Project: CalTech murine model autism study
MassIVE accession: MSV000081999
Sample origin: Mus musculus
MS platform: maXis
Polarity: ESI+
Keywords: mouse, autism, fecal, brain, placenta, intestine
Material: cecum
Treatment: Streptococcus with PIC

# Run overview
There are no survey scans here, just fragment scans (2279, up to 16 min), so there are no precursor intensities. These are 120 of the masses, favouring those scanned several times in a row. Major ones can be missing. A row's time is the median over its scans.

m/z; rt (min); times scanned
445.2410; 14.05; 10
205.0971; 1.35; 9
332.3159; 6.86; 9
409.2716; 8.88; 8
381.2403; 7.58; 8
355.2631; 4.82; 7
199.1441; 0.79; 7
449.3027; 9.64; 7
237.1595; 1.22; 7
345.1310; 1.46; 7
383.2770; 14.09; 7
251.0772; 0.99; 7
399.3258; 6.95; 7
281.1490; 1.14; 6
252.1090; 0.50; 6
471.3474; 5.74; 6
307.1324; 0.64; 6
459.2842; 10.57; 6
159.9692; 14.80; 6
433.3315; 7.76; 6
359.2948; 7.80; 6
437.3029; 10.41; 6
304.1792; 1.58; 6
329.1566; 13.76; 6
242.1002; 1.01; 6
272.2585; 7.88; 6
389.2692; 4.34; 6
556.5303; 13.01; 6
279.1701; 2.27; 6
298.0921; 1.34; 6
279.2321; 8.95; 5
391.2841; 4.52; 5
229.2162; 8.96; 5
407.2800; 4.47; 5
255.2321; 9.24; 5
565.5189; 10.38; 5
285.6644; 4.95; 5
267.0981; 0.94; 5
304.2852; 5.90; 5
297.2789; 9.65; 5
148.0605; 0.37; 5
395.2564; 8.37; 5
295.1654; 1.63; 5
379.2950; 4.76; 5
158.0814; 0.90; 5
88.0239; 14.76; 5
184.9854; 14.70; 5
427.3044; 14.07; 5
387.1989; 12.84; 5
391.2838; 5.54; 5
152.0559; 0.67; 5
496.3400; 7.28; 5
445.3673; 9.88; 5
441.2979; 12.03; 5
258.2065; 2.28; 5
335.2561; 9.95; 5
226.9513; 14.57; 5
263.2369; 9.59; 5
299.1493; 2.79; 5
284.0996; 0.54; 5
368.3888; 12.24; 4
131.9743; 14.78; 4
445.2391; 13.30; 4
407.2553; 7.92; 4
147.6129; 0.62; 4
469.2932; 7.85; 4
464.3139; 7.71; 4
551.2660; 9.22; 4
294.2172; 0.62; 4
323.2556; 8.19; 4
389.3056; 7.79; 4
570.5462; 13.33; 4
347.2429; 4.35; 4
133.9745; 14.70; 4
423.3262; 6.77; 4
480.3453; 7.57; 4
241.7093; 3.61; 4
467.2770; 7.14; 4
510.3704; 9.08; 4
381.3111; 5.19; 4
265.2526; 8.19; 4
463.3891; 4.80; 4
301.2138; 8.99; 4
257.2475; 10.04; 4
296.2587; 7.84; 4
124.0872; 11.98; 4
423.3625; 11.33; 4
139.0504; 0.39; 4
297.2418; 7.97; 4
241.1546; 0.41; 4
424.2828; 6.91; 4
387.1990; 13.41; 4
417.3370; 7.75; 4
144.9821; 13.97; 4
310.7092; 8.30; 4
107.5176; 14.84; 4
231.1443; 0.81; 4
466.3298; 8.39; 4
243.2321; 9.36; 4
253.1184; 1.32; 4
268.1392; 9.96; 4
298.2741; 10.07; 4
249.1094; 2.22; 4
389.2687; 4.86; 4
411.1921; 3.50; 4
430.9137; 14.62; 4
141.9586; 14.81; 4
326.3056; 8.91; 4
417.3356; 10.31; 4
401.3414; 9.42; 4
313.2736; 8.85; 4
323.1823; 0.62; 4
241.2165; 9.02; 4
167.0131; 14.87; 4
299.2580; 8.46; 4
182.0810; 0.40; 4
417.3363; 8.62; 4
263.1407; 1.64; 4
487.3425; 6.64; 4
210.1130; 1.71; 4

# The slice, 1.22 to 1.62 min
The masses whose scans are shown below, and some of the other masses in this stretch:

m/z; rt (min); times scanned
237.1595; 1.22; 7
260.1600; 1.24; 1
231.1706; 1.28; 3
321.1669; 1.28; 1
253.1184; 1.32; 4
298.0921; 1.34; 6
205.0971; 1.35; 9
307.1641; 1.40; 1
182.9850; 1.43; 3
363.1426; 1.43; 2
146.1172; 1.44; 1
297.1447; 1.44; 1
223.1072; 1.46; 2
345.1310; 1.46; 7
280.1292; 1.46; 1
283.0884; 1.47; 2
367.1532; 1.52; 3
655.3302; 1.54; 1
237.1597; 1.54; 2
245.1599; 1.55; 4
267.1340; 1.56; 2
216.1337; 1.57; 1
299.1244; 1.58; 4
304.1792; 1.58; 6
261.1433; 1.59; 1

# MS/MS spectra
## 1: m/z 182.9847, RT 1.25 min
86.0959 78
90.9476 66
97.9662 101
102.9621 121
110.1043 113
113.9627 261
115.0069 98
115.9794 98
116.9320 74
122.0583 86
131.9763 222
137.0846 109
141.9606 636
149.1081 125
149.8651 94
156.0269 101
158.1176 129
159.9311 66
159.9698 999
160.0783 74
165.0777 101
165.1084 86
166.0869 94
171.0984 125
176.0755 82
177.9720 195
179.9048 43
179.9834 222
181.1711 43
Reads as inorganic or metal-containing ion. A better scan would help confirm this. Confidence 0.78.

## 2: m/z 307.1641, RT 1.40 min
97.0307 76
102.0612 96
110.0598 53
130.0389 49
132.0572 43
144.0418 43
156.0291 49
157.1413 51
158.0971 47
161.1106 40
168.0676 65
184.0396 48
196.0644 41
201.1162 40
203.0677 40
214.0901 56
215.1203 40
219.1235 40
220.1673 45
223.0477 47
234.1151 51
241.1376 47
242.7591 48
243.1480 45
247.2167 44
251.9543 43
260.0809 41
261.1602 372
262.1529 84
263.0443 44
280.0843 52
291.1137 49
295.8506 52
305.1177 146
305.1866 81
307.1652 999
Precursor loses CH2O2 to 261.1602, CH2O2 + H2O to 243.1480. Small ions: 158.0971 C11H12N+.

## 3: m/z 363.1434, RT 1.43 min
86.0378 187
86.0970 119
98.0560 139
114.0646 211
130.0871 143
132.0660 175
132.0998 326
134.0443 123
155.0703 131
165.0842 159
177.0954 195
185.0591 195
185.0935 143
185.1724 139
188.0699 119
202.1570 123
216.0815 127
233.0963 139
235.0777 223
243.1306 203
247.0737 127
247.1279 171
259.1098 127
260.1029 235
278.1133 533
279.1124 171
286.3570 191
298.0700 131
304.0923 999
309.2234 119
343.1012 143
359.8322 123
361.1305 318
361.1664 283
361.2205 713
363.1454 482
Small ions: 132.0660 C5H10NO3+, 130.0871 C6H12NO2+, 86.0970 C5H12N+.

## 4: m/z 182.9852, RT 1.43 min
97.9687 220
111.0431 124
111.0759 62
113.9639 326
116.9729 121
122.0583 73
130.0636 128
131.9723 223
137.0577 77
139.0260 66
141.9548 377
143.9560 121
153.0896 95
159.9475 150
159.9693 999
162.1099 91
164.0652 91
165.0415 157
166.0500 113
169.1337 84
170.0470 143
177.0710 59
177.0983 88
Reads as inorganic or metal-containing ion. A better scan would help confirm this. Confidence 0.77.

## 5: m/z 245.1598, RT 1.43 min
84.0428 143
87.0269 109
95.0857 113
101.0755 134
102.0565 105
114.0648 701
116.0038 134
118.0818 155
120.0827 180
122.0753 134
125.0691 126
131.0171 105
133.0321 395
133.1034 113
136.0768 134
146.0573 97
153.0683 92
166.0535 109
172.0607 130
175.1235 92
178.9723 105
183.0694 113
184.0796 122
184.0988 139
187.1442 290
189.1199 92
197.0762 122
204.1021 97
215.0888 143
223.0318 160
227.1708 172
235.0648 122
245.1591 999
Ion formula probably C10H21N4O3+. A better scan would help confirm this.

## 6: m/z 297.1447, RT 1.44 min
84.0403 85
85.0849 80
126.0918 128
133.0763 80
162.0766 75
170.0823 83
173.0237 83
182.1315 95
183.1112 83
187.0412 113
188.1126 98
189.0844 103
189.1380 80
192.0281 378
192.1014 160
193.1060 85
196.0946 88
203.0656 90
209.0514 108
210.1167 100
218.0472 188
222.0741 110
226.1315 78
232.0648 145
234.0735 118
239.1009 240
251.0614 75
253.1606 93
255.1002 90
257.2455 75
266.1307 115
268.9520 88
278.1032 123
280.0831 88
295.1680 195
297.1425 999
Ion formula probably C14H21N2O5+. A better scan would help confirm this.

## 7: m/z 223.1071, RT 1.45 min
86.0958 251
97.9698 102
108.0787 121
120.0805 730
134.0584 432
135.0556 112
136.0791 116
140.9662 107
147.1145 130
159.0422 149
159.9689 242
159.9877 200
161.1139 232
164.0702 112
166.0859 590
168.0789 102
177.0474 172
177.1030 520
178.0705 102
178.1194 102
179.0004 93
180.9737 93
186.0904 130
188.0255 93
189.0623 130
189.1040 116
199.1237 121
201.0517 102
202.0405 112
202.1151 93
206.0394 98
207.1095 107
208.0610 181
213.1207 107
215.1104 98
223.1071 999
[M+H]+ of C11H14N2O3; a weak lead is Glycyl-phenylalanine, NCC(=O)NC(Cc1ccccc1)C(=O)O or something close to it.

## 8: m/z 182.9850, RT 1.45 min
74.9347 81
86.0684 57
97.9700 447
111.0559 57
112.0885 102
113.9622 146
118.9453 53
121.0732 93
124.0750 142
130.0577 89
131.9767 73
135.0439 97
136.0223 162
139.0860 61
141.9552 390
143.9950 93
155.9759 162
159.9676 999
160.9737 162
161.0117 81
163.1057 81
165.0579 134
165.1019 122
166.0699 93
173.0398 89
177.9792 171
Reads as inorganic or metal-containing ion. A better scan would help confirm this. Confidence 0.77.

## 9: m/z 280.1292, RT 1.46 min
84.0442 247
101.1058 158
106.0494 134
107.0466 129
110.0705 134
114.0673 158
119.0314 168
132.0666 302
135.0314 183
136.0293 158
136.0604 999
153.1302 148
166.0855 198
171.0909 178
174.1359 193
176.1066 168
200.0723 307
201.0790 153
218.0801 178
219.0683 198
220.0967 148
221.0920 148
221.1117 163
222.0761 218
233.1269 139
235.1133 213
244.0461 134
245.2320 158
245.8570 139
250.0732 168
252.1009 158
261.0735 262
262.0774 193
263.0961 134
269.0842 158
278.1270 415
Small ions: 106.0494 C3H8NO3+, 84.0442 C4H6NO+. Often a marker: 84.0442 (glutamate or glutamine fragment); isomers are possible.

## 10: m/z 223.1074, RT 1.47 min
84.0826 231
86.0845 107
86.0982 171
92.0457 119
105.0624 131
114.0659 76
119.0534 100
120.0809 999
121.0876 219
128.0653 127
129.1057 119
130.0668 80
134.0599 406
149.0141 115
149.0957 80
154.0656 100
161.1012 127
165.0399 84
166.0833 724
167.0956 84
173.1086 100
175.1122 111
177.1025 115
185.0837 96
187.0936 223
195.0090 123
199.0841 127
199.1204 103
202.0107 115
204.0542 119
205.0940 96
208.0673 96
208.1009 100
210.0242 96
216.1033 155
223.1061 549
Assigned ions: 134.0599 C8H8NO+, 120.0809 C8H10N+. [M+H]+ of C11H14N2O3; a weak lead is Glycyl-phenylalanine, NCC(=O)NC(Cc1ccccc1)C(=O)O or something close to it.

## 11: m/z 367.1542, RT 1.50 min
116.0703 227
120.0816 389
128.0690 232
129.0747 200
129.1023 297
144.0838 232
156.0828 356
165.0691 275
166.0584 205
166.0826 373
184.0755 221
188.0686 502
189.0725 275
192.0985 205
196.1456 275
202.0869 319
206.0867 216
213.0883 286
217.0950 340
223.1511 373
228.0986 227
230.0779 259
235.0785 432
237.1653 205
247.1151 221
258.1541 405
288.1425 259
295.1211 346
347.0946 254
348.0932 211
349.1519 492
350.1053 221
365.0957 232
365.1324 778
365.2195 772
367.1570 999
Small ions: 120.0816 C8H10N+, 116.0703 C5H10NO2+. Often a marker: 120.0816 (phenylalanine immonium); isomers are possible.

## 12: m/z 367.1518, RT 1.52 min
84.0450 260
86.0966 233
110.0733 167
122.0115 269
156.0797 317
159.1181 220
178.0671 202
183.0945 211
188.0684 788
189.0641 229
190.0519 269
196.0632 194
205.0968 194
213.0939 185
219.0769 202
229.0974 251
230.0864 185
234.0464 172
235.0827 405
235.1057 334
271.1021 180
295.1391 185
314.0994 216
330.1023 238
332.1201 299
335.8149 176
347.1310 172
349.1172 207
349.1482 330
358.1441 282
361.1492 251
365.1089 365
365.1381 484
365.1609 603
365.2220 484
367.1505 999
Small ions: 159.1181 C12H15+, 86.0966 C5H12N+, 84.0450 C4H6NO+. Often a marker: 86.0966 (leucine or isoleucine immonium), 84.0450 (glutamate or glutamine fragment); isomers are possible.

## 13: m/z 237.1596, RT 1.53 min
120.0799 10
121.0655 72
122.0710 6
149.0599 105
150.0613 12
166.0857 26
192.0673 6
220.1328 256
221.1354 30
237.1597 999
Fragments: 220.1328 C13H18NO2+, 166.0857 C9H12NO2+, 149.0599 C9H9O2+, 121.0655 C8H9O+. [M+H]+ of C13H20N2O2; best candidate, uncertain: N-(4-aminobutyl)-3-(2-hydroxyphenyl)propanamide, NCCCCNC(=O)CCc1ccccc1O. Confidence 0.62.
Structure candidates for C13H20N2O2 [M+H]+, most likely first:
- N-(4-aminobutyl)-3-(2-hydroxyphenyl)propanamide, NCCCCNC(=O)CCc1ccccc1O, p=0.62
- N-(4-aminobutyl)-3-(4-hydroxyphenyl)propanimidic acid, NCCCCNC(=O)CCc1ccc(O)cc1, p=0.04
- other, p=0.34

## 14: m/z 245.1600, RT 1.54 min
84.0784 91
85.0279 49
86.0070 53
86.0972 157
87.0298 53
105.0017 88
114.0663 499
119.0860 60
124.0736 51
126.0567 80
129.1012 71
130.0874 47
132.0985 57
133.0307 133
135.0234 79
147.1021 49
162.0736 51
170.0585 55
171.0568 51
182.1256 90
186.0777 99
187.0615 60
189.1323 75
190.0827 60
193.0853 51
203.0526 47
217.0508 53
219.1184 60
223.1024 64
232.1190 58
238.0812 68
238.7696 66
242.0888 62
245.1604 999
Ion formula probably C10H21N4O3+. A better scan would help confirm this.

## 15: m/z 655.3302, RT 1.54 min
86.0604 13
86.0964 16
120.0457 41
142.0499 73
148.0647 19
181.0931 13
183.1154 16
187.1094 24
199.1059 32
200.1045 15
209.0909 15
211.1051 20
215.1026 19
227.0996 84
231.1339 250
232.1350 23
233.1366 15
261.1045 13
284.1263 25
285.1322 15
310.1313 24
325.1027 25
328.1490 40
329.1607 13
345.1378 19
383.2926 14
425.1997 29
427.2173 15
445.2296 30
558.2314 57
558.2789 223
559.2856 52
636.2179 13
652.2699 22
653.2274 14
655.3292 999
Ion C29H47N6O11+, likely [M+H]+ of C29H46N6O11; structure open. Confidence 0.90.
Structure candidates for C29H46N6O11 [M+H]+, most likely first:
- CC(C)C(NC(=O)C1CC(O)CN1C(=O)C(NC(=O)C1CC(O)CN1C(=O)C1CC(O)CN1C(=O)C1CCCN1)C(C)O)C(=O)O (in silico), p=0.16
- other, p=0.84

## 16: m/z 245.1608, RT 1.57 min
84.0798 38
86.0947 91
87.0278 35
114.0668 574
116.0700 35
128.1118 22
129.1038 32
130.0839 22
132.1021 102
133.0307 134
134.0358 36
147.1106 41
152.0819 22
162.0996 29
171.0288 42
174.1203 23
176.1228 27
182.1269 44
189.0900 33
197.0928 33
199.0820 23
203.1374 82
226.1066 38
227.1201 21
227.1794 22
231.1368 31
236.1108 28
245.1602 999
Ion formula probably C10H21N4O3+. A better scan would help confirm this. Confidence 0.81.

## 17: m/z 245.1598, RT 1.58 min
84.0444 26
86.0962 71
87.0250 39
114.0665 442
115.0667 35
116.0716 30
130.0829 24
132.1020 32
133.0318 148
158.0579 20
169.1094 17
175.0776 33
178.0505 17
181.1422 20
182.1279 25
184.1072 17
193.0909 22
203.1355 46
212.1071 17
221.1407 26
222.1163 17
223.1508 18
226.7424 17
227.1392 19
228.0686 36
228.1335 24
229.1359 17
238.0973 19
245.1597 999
Ion formula probably C10H21N4O3+. A better scan would help confirm this. Confidence 0.80.

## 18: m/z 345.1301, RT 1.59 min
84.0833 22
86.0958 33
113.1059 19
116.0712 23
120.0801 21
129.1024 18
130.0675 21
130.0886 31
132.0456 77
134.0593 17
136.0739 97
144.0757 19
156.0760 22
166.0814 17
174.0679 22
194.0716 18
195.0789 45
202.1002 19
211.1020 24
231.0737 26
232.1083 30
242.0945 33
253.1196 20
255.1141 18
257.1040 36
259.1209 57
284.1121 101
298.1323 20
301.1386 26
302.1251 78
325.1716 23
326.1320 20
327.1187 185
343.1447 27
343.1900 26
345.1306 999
Tentative formulas, best first: C15H17N6O4+ 0.25. Precursor loses H2O to 327.1187, HNCO to 302.1251, CO2 to 301.1386. Small ions: 144.0757 C5H10N3O2+, 116.0712 C5H10NO2+, 86.0958 C5H12N+. Often a marker: 86.0958 (leucine or isoleucine immonium); isomers are possible.

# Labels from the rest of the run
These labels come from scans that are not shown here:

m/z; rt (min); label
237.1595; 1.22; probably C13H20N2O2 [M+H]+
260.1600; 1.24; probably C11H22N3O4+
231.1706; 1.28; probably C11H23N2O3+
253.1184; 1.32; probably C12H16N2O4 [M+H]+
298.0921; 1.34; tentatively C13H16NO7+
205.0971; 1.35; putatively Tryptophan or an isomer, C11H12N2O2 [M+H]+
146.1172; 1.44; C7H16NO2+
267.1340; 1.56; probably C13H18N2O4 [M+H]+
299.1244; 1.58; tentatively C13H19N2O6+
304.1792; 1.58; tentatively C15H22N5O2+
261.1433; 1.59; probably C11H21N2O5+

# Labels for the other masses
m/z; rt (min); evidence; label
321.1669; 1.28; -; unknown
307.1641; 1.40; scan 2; unknown
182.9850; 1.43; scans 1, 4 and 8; probably an inorganic or metal-containing ion
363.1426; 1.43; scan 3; unknown
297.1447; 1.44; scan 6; tentatively C14H21N2O5+
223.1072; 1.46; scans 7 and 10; tentatively Glycyl-phenylalanine or an isomer, C11H14N2O3 [M+H]+
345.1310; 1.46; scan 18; unknown
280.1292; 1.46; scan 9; unknown
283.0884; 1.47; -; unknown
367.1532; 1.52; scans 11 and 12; unknown
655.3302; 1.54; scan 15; probably C29H46N6O11 [M+H]+
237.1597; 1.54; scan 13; tentatively N-(4-aminobutyl)-3-(2-hydroxyphenyl)propanamide, C13H20N2O2 [M+H]+
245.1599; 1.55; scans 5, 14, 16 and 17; tentatively C10H21N4O3+
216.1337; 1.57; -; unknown